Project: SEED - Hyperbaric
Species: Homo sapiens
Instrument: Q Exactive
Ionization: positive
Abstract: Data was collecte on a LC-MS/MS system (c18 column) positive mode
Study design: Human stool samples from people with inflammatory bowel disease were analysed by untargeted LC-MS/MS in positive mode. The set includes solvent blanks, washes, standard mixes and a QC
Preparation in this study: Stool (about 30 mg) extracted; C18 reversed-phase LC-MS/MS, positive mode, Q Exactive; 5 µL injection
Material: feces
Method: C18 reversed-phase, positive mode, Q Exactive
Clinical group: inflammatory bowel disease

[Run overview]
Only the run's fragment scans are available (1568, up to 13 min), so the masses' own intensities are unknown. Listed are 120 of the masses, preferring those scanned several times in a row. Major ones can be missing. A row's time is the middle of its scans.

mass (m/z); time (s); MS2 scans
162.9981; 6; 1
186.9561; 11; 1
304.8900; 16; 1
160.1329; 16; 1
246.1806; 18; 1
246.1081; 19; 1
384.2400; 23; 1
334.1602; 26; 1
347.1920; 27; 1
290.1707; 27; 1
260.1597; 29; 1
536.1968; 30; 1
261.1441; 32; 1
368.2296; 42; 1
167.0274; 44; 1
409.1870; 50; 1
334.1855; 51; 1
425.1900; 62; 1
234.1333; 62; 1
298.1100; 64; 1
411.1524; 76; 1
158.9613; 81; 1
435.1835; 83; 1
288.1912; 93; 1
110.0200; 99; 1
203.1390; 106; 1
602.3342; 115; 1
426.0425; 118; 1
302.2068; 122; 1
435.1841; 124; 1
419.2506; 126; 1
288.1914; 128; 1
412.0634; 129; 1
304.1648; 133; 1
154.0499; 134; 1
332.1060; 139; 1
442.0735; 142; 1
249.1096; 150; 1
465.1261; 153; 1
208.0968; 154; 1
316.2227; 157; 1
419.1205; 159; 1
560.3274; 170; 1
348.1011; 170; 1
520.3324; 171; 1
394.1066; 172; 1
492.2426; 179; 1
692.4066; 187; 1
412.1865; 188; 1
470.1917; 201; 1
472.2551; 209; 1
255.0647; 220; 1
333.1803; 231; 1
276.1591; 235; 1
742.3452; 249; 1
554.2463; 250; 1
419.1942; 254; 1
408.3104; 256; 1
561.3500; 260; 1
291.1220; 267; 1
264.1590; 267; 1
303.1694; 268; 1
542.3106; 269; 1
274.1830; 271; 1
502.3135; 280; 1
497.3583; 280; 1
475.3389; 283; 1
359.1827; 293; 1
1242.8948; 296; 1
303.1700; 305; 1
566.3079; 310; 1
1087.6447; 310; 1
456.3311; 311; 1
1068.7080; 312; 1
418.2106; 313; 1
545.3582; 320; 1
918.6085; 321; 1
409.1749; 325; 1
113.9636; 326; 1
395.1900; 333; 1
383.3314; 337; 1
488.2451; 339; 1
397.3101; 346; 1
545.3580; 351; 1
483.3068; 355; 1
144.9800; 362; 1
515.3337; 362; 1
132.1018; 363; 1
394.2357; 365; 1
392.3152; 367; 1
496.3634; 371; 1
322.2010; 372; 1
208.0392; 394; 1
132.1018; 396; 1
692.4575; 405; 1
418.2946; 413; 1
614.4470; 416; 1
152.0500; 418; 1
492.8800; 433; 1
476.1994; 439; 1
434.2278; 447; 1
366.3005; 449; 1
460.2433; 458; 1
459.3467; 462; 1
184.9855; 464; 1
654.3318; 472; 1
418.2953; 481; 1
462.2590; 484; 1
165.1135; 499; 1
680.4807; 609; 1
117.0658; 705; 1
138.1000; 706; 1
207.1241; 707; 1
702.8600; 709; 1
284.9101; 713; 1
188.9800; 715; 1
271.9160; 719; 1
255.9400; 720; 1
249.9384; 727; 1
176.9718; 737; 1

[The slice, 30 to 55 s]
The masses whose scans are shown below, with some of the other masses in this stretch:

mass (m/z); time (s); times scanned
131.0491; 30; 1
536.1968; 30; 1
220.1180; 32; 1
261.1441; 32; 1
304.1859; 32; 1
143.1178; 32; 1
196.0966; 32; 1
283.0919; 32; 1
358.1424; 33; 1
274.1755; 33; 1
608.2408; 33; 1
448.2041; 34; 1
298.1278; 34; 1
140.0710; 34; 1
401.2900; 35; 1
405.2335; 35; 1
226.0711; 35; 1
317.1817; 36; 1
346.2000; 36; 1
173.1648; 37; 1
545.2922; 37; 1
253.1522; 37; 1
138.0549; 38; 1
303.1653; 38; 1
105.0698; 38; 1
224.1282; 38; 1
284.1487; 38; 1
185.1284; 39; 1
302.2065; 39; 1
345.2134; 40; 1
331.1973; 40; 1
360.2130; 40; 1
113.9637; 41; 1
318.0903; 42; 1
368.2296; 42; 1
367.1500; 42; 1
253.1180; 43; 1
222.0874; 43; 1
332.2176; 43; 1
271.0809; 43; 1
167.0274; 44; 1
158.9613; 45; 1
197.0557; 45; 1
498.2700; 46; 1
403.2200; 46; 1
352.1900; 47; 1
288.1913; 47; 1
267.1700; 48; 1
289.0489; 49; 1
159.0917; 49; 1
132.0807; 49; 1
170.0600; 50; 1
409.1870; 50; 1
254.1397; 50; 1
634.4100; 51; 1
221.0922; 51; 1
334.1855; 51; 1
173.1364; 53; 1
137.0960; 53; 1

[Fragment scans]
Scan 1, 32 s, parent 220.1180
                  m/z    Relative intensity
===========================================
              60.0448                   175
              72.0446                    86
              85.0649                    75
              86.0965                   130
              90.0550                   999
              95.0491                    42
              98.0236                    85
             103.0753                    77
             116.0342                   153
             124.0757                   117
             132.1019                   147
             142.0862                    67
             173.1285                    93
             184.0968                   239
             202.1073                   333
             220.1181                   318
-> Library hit: pantothenic acid; C9H17NO5; [M+H]+; CC(C)(CO)C(O)C(=O)NCCC(=O)O. (Organic oxygen compounds / Organooxygen compounds).
Peak assignments:
  72.0446 C3H6NO+
  85.0649 C5H9O+
  86.0965 C5H12N+
  90.0550 C3H8NO2+
  95.0491 C6H7O+
  98.0236 C4H4NO2+
  103.0753 C5H11O2+ (piece *C(O)C(C)(C)CO)
  116.0342 C4H6NO3+ (piece *C(=O)NCCC(=O)O)
  124.0757 C7H10NO+
  142.0862 C7H12NO2+ (C2H6O3 lost)
  184.0968 C9H14NO3+ (2 H2O lost)
  202.1073 C9H16NO4+ (H2O lost)
  220.1181 precursor

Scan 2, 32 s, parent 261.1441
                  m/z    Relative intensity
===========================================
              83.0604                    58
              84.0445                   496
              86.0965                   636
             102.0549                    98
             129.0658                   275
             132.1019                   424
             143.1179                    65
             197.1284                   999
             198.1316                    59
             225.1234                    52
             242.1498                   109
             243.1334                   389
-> C11H21N2O5+; most likely C11H20N2O5 as [M+H]+. No structure assigned.
Chance of each structure for C11H20N2O5 [M+H]+:
  glutamylisoleucine, CCC(C)C(NC(=O)C(N)CCC(=O)O)C(=O)O, p=43%
  Glu-Leu, CC(C)CC(NC(=O)C(N)CCC(=O)O)C(=O)O, p=3%
  gamma-Glu-Ile, CCC(C)C(NC(=O)CCC(N)C(=O)O)C(=O)O, p=3%
  not listed, p=51%
Peak assignments:
  83.0604 C4H7N2+
  84.0445 C4H6NO+
  86.0965 C5H12N+
  102.0549 C4H8NO2+
  129.0658 C5H9N2O2+
  132.1019 C6H14NO2+
  143.1179 C7H15N2O+
  197.1284 C10H17N2O2+ (CH2O2 + H2O lost)
  225.1234 C11H17N2O3+ (2 H2O lost)
  243.1334 C11H19N2O4+ (H2O lost)

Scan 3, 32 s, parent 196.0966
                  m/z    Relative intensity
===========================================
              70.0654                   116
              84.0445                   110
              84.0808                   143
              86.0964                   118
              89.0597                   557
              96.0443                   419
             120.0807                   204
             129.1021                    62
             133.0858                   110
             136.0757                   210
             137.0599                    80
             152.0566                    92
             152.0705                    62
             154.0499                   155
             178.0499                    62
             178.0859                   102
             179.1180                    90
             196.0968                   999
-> Ion formula C10H14NO3+; adduct and structure open.
Peak assignments:
  70.0654 C4H8N+
  84.0445 C4H6NO+
  84.0808 C5H10N+
  89.0597 C4H9O2+
  96.0443 C5H6NO+
  120.0807 C8H10N+ (C2H4O3 lost)
  136.0757 C8H10NO+ (C2H4O2 lost)
  137.0599 C8H9O2+ (C2H5NO lost)
  152.0705 C8H10NO2+ (C2H4O lost)
  154.0499 C7H8NO3+ (C3H6 lost)
  178.0859 C10H12NO2+ (H2O lost)
  196.0968 precursor

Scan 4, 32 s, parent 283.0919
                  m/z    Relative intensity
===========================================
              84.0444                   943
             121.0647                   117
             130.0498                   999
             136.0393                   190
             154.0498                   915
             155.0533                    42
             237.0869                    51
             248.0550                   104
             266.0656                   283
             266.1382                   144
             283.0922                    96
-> Ion formula C12H15N2O6+; adduct and structure open. Likely class: Carboxylic acids and derivatives.
Peak assignments:
  84.0444 C4H6NO+
  121.0647 C8H9O+
  130.0498 C5H8NO3+
  136.0393 C7H6NO2+
  154.0498 C7H8NO3+
  237.0869 C11H13N2O4+ (CH2O2 lost)
  248.0550 C12H10NO5+ (H2O + NH3 lost)
  266.0656 C12H12NO6+ (NH3 lost)
  283.0922 precursor

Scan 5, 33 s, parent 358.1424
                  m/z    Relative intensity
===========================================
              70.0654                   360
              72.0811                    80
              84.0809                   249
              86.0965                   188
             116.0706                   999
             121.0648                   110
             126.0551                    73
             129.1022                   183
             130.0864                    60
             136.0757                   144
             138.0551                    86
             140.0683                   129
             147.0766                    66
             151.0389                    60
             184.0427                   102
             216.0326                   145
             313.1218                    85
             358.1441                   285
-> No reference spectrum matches. Formula candidates: C15H24N3O5S+ 0.76. If right, neutral C15H23N3O5S, [M+H]+. Assuming C15H24N3O5S+: assigned product ions: 313.1218 C14H21N2O4S+, 216.0326 C8H10NO4S+, 184.0427 C8H10NO2S+, 151.0389 C8H7O3+, 147.0766 C5H11N2O3+, 138.0551 C7H8NO2+, 136.0757 C8H10NO+, 130.0864 C6H12NO2+, 129.1022 C6H13N2O+, 126.0551 C6H8NO2+, 121.0648 C8H9O+, 116.0706 C5H10NO2+, 86.0965 C5H12N+, 84.0809 C5H10N+, 72.0811 C4H10N+, 70.0654 C4H8N+.

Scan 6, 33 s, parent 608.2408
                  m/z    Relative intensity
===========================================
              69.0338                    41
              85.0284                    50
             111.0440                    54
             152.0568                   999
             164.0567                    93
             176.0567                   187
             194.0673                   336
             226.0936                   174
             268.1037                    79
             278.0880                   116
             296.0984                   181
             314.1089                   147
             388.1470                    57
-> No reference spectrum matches. Formula candidates: C23H38N5O14+ 0.30. Fragments with one fitting formula: 164.0567 C6H6N5O+, 111.0440 C6H7O2+.

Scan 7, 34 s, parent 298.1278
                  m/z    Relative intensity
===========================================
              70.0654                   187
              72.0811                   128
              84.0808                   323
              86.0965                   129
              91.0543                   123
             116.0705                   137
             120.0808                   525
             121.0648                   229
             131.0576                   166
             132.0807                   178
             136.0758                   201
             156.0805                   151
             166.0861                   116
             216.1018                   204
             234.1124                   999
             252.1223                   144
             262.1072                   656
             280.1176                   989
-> C14H20NO6+; most likely C14H19NO6 as [M+H]+. No structure assigned. Likely class: Carboxylic acids and derivatives.
Chance of each structure for C14H19NO6 [M+H]+:
  O=C(O)C(Cc1ccccc1)NCC1(O)OCC(O)C1O, p=24%
  O=C(O)C(Cc1ccccc1)NCC(=O)C(O)C(O)CO, p=19%
  not listed, p=57%
Peak assignments:
  70.0654 C4H8N+
  72.0811 C4H10N+
  84.0808 C5H10N+
  86.0965 C5H12N+
  91.0543 C7H7+
  116.0705 C5H10NO2+
  120.0808 C8H10N+
  121.0648 C8H9O+
  132.0807 C9H10N+
  136.0758 C8H10NO+
  156.0805 C11H10N+
  166.0861 C9H12NO2+
  216.1018 C13H14NO2+
  234.1124 C13H16NO3+ (CH2O2 + H2O lost)
  252.1223 C13H18NO4+ (CH2O2 lost)
  262.1072 C14H16NO4+ (2 H2O lost)
  280.1176 C14H18NO5+ (H2O lost)

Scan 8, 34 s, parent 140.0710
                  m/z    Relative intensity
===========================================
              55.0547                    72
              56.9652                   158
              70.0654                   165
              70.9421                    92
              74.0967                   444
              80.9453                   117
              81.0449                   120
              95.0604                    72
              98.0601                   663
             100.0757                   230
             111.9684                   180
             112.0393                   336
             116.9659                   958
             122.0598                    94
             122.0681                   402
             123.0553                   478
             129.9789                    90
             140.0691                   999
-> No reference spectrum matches. Formula: undetermined. Mass differences fit C2H4 to 112.0393, C2H2O to 98.0601. Fragments with one fitting formula: 122.0598 C7H8NO+, 112.0393 C5H6NO2+, 100.0757 C5H10NO+, 98.0601 C5H8NO+, 95.0604 C5H7N2+, 81.0449 C4H5N2+, 74.0967 C4H12N+, 70.0654 C4H8N+, 55.0547 C4H7+. Commonly read as 70.0654 (proline immonium), though other structures fit.

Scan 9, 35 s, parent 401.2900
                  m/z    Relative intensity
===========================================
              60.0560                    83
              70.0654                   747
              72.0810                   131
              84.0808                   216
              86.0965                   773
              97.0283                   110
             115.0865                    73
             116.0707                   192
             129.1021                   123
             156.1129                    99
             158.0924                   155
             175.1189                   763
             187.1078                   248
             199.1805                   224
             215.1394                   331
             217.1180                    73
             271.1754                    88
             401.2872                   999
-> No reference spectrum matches. Formula: undetermined. Fragments with one fitting formula: 158.0924 C6H12N3O2+, 156.1129 C7H14N3O+, 129.1021 C6H13N2O+, 116.0707 C5H10NO2+, 115.0865 C5H11N2O+, 97.0283 C5H5O2+, 86.0965 C5H12N+, 84.0808 C5H10N+, 72.0810 C4H10N+, 70.0654 C4H8N+. Commonly read as 86.0965 (leucine or isoleucine immonium), 84.0808 (lysine or pipecolate immonium), 70.0654 (proline immonium), though other structures fit.

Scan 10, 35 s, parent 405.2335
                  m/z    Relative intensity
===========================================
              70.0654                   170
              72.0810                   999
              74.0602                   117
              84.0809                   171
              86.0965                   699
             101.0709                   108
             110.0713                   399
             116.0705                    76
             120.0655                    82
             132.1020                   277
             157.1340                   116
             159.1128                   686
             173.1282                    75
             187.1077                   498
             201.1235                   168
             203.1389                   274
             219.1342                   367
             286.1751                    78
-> C17H33N4O7+; most likely C17H32N4O7 as [M+H]+. No structure assigned. Likely class: Polypeptides.
Peak assignments:
  70.0654 C4H8N+
  72.0810 C4H10N+
  74.0602 C3H8NO+
  84.0809 C5H10N+
  86.0965 C5H12N+
  101.0709 C4H9N2O+
  110.0713 C5H8N3+
  116.0705 C5H10NO2+
  120.0655 C4H10NO3+
  132.1020 C6H14NO2+
  157.1340 C8H17N2O+
  159.1128 C7H15N2O2+
  173.1282 C8H17N2O2+
  187.1077 C8H15N2O3+
  201.1235 C9H17N2O3+
  203.1389 C9H19N2O3+
  219.1342 C9H19N2O4+
  286.1751 C13H24N3O4+

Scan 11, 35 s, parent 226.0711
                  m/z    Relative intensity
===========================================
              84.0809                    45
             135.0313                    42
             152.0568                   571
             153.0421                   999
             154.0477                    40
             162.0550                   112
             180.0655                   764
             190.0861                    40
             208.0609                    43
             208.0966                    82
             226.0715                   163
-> C10H12NO5+; most likely C10H11NO5 as [M+H]+. No structure assigned. Likely class: Carboxylic acids and derivatives.
Peak assignments:
  153.0421 C7H7NO3+•
  162.0550 C9H8NO2+ (CH2O2 + H2O lost)
  180.0655 C9H10NO3+ (CH2O2 lost)
  208.0609 C10H10NO4+ (H2O lost)
  226.0715 precursor

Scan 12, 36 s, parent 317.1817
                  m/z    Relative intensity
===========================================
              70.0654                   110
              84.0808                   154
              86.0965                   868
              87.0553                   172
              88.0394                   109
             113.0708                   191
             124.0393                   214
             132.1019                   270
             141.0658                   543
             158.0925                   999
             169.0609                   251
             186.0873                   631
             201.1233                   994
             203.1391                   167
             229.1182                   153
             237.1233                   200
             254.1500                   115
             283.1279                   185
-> C13H25N4O5+; most likely C13H24N4O5 as [M+H]+. No structure assigned.
Peak assignments:
  70.0654 C4H8N+
  84.0808 C5H10N+
  86.0965 C5H12N+
  87.0553 C3H7N2O+
  88.0394 C3H6NO2+
  113.0708 C5H9N2O+
  124.0393 C6H6NO2+
  132.1019 C6H14NO2+
  141.0658 C6H9N2O2+
  158.0925 C6H12N3O2+
  169.0609 C7H9N2O3+
  186.0873 C7H12N3O3+
  201.1233 C9H17N2O3+
  203.1391 C9H19N2O3+
  229.1182 C10H17N2O4+ (C3H8N2O lost)
  237.1233 C12H17N2O3+
  254.1500 C12H20N3O3+ (CH5NO2 lost)

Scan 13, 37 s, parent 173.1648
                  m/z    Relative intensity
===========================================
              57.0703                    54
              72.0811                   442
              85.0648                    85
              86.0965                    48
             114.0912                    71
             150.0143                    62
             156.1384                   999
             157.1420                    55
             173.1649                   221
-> C9H21N2O+; most likely C9H20N2O as [M+H]+. No structure assigned.
Peak assignments:
  57.0703 C4H9+
  72.0811 C4H10N+
  85.0648 C5H9O+ (C4H12N2 lost)
  86.0965 C5H12N+ (C4H9NO lost)
  114.0912 C6H12NO+ (C3H9N lost)
  156.1384 C9H18NO+ (NH3 lost)
  173.1649 precursor

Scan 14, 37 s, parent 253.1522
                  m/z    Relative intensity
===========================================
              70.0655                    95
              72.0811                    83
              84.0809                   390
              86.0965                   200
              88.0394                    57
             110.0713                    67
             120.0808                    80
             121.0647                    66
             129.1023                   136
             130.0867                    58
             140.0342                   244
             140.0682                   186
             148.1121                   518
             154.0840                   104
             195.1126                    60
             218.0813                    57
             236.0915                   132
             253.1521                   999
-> C11H22N2NaO3+; most likely C11H22N2O3 as [M+Na]+. No structure assigned. Likely class: Carboxylic acids and derivatives.
Peak assignments:
  70.0655 C4H8N+
  72.0811 C4H10N+
  84.0809 C5H10N+
  86.0965 C5H12N+
  88.0394 C3H6NO2+
  120.0808 C8H10N+
  121.0647 C8H9O+
  129.1023 C6H13N2O+
  130.0867 C6H12NO2+
  140.0682 C5H11NNaO2+
  148.1121 C10H14N+
  154.0840 C6H13NNaO2+ (C5H9NO lost)
  253.1521 precursor

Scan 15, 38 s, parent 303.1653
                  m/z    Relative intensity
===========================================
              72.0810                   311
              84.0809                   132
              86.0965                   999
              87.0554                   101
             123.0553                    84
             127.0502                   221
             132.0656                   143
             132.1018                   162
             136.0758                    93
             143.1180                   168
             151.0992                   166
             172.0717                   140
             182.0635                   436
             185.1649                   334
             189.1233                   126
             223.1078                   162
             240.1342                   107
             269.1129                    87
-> C12H23N4O5+; most likely C12H22N4O5 as [M+H]+. No structure assigned.
Chance of each structure for C12H22N4O5 [M+H]+:
  Asn-Gly-Ile, CCC(C)C(NC(=O)CNC(=O)C(N)CC(N)=O)C(=O)O, p=11%
  Asn-Gly-Leu, CC(C)CC(NC(=O)CNC(=O)C(N)CC(N)=O)C(=O)O, p=6%
  not listed, p=83%
Peak assignments:
  72.0810 C4H10N+
  84.0809 C5H10N+
  86.0965 C5H12N+
  87.0554 C3H7N2O+
  123.0553 C6H7N2O+
  127.0502 C5H7N2O2+
  132.0656 C5H10NO3+
  132.1018 C6H14NO2+
  136.0758 C8H10NO+
  143.1180 C7H15N2O+
  151.0992 C9H13NO+•
  172.0717 C6H10N3O3+
  185.1649 C10H21N2O+
  189.1233 C8H17N2O3+
  223.1078 C11H15N2O3+
  240.1342 C11H18N3O3+ (CH5NO2 lost)

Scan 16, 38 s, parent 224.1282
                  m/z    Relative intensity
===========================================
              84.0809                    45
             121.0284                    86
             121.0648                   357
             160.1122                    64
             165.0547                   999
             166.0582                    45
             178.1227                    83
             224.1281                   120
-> Ion formula C12H18NO3+; adduct and structure open.
Peak assignments:
  84.0809 C5H10N+
  121.0284 C7H5O2+
  121.0648 C8H9O+
  160.1122 C11H14N+ (CH2O2 + H2O lost)
  165.0547 C9H9O3+ (C3H9N lost)
  178.1227 C11H16NO+ (CH2O2 lost)
  224.1281 precursor

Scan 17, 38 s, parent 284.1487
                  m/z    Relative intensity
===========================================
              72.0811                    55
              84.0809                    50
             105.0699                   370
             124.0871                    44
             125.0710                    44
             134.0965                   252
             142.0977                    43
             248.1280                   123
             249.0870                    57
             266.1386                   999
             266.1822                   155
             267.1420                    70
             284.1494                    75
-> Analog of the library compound (OCC(O)C(O)C(O)C(CO)NCCc1ccccc1); mass difference -2.0157, -H2. That gives C14H21NO5 ([M+H]+). The link is tentative.
Peak assignments:
  105.0699 C8H9+
  134.0965 C9H12N+
  248.1280 C14H18NO3+ (2 H2O lost)
  266.1386 C14H20NO4+ (H2O lost)
  284.1494 precursor

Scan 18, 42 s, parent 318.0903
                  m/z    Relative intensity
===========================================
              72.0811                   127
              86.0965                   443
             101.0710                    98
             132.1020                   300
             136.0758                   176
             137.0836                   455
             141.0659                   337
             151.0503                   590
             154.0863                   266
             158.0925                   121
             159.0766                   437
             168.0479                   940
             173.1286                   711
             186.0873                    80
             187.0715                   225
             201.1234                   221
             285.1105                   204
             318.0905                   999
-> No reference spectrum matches. Formula: undetermined. Fragments with one fitting formula: 159.0766 C6H11N2O3+, 158.0925 C6H12N3O2+, 154.0863 C8H12NO2+, 141.0659 C6H9N2O2+, 136.0758 C8H10NO+, 101.0710 C4H9N2O+, 86.0965 C5H12N+, 72.0811 C4H10N+. Commonly read as 136.0758 (tyrosine immonium), 86.0965 (leucine or isoleucine immonium), though other structures fit.

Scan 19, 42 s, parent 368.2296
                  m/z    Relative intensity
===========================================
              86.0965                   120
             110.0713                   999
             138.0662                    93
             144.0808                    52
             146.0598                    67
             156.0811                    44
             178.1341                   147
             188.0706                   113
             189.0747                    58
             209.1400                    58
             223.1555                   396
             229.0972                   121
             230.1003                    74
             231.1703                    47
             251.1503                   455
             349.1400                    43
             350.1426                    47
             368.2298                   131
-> C17H30N5O4+; most likely C17H29N5O4 as [M+H]+. No structure assigned.
Peak assignments:
  86.0965 C5H12N+
  110.0713 C5H8N3+
  138.0662 C6H8N3O+
  144.0808 C10H10N+
  146.0598 C9H8NO+
  156.0811 C11H10N+
  178.1341 C10H16N3+
  188.0706 C11H10NO2+
  209.1400 C10H17N4O+
  223.1555 C11H19N4O+
  231.1703 C11H23N2O3+
  251.1503 C12H19N4O2+
  368.2298 precursor

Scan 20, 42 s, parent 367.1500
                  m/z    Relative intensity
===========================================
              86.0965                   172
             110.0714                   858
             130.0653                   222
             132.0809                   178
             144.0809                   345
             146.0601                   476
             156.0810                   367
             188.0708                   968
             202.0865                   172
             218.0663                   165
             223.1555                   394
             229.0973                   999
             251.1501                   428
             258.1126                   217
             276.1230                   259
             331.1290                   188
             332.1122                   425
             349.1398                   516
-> C17H23N2O7+; most likely C17H22N2O7 as [M+H]+. No structure assigned.
Chance of each structure for C17H22N2O7 [M+H]+:
  1-beta-D-Glucopyranosyl-L-tryptophan, NC(Cc1cn(C2OC(CO)C(O)C(O)C2O)c2ccccc12)C(=O)O, p=9%
  Tryptophan 2-C-mannoside, NC(Cc1c(C2OC(CO)C(O)C(O)C2O)[nH]c2ccccc12)C(=O)O, p=6%
  not listed, p=85%
Peak assignments:
  86.0965 C5H12N+
  130.0653 C9H8N+
  132.0809 C9H10N+
  144.0809 C10H10N+
  146.0601 C9H8NO+
  156.0810 C11H10N+
  188.0708 C11H10NO2+
  202.0865 C12H12NO2+
  218.0663 C8H12NO6+
  229.0973 C13H13N2O2+
  258.1126 C15H16NO3+
  276.1230 C15H18NO4+ (C2H5NO3 lost)
  331.1290 C17H19N2O5+ (2 H2O lost)
  332.1122 C17H18NO6+ (H2O + NH3 lost)
  349.1398 C17H21N2O6+ (H2O lost)

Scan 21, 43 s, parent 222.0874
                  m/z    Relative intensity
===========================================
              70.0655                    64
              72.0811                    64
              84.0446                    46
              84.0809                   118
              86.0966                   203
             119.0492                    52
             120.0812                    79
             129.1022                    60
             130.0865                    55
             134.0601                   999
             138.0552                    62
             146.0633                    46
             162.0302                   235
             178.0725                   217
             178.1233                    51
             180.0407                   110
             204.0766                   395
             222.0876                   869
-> Best ion formula, uncertain: C10H12N3O3+.
Peak assignments:
  70.0655 C4H8N+
  84.0446 C4H6NO+
  119.0492 C8H7O+
  120.0812 C8H10N+
  134.0601 C8H8NO+ (C2H4N2O2 lost)
  138.0552 C7H8NO2+ (C3H4N2O lost)
  162.0302 C7H4N3O2+ (C3H8O lost)
  180.0407 C7H6N3O3+ (C3H6 lost)
  204.0766 C10H10N3O2+ (H2O lost)
  222.0876 precursor

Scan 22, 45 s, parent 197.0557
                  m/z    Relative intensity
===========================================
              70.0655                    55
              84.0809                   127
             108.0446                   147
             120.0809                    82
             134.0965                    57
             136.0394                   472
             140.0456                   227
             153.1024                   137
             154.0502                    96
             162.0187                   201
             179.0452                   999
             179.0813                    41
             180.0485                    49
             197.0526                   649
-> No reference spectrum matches. Formula candidates: C8H9N2O4+ 0.95. If right, neutral C8H8N2O4, [M+H]+. Assuming C8H9N2O4+: fragments: 179.0452 C8H7N2O3+, 154.0502 C7H8NO3+, 136.0394 C7H6NO2+, 108.0446 C6H6NO+. Mass differences fit H2O to 179.0452, H2O + NH3 to 162.0187.

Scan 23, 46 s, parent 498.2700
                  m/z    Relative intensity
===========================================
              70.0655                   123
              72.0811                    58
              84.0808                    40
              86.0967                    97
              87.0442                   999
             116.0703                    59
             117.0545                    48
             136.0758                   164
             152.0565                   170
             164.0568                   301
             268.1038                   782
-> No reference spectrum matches. Formula: undetermined. Fragments with one fitting formula: 164.0568 C6H6N5O+, 136.0758 C8H10NO+, 116.0703 C5H10NO2+, 87.0442 C4H7O2+, 86.0967 C5H12N+, 72.0811 C4H10N+, 70.0655 C4H8N+. Commonly read as 136.0758 (tyrosine immonium), though other structures fit.

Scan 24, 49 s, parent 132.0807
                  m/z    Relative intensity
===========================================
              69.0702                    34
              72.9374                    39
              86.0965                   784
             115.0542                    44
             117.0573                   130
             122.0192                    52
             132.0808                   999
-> Best ion formula, uncertain: C9H10N+.

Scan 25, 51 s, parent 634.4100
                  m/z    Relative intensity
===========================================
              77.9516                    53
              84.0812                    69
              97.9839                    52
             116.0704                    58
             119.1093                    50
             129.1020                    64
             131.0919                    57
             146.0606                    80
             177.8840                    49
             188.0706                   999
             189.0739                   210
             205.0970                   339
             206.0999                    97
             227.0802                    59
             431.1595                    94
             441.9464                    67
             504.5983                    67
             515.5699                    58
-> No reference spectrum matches. Formula: undetermined. Fragments with one fitting formula: 129.1020 C6H13N2O+, 116.0704 C5H10NO2+, 84.0812 C5H10N+.

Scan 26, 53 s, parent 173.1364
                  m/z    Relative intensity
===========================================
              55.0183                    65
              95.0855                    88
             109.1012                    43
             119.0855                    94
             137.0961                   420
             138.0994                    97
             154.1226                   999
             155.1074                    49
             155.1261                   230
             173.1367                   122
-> [M+H]+ of C9H17NO2, probably gabapentin, NCC1(CC(=O)O)CCCCC1. Likely class: Carboxylic acids and derivatives. What was isolated is the M+1 isotope of that ion.

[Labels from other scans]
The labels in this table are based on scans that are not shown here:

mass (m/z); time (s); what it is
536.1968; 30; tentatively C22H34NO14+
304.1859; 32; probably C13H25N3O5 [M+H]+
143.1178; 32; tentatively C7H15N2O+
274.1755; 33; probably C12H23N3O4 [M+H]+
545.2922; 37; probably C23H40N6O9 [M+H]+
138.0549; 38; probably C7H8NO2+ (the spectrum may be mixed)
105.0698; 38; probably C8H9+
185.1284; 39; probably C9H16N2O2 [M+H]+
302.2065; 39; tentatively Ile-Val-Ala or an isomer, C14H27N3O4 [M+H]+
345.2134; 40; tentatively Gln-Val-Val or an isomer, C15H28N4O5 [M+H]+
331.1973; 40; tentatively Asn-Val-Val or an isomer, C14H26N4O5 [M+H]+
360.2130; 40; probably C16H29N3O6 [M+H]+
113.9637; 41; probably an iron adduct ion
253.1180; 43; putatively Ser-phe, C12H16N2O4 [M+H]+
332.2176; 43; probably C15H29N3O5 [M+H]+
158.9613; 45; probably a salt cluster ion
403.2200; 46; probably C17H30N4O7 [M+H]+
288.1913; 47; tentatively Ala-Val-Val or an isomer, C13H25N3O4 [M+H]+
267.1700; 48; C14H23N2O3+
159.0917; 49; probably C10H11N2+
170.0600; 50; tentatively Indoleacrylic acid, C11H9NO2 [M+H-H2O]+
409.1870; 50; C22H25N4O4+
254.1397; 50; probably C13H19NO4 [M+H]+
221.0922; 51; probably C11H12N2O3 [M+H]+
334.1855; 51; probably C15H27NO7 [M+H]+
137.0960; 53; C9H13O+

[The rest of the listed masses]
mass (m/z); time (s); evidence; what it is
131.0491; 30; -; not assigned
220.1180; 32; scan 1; putatively pantothenic acid, C9H17NO5 [M+H]+
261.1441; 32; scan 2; probably C11H20N2O5 [M+H]+
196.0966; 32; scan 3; C10H14NO3+
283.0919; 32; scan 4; C12H15N2O6+
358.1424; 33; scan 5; not assigned
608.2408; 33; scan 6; not assigned
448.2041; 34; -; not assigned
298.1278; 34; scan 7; probably C14H19NO6 [M+H]+
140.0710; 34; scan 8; not assigned
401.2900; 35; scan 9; not assigned
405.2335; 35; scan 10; probably C17H32N4O7 [M+H]+
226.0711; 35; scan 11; probably C10H11NO5 [M+H]+
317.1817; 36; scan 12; probably C13H24N4O5 [M+H]+
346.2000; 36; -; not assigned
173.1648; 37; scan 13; probably C9H20N2O [M+H]+
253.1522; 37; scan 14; probably C11H22N2O3 [M+Na]+
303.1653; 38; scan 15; probably C12H22N4O5 [M+H]+
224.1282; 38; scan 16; C12H18NO3+
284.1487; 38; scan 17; probably C14H21NO5 [M+H]+
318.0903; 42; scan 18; not assigned
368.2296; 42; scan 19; probably C17H29N5O4 [M+H]+
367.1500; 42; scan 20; probably C17H22N2O7 [M+H]+
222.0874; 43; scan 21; tentatively C10H12N3O3+
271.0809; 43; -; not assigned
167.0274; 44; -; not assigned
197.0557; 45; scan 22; not assigned
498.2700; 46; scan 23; not assigned
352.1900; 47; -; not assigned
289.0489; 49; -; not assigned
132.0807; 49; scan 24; tentatively C9H10N+
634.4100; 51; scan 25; not assigned
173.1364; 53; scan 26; perhaps an isotope peak of C9H18NO2+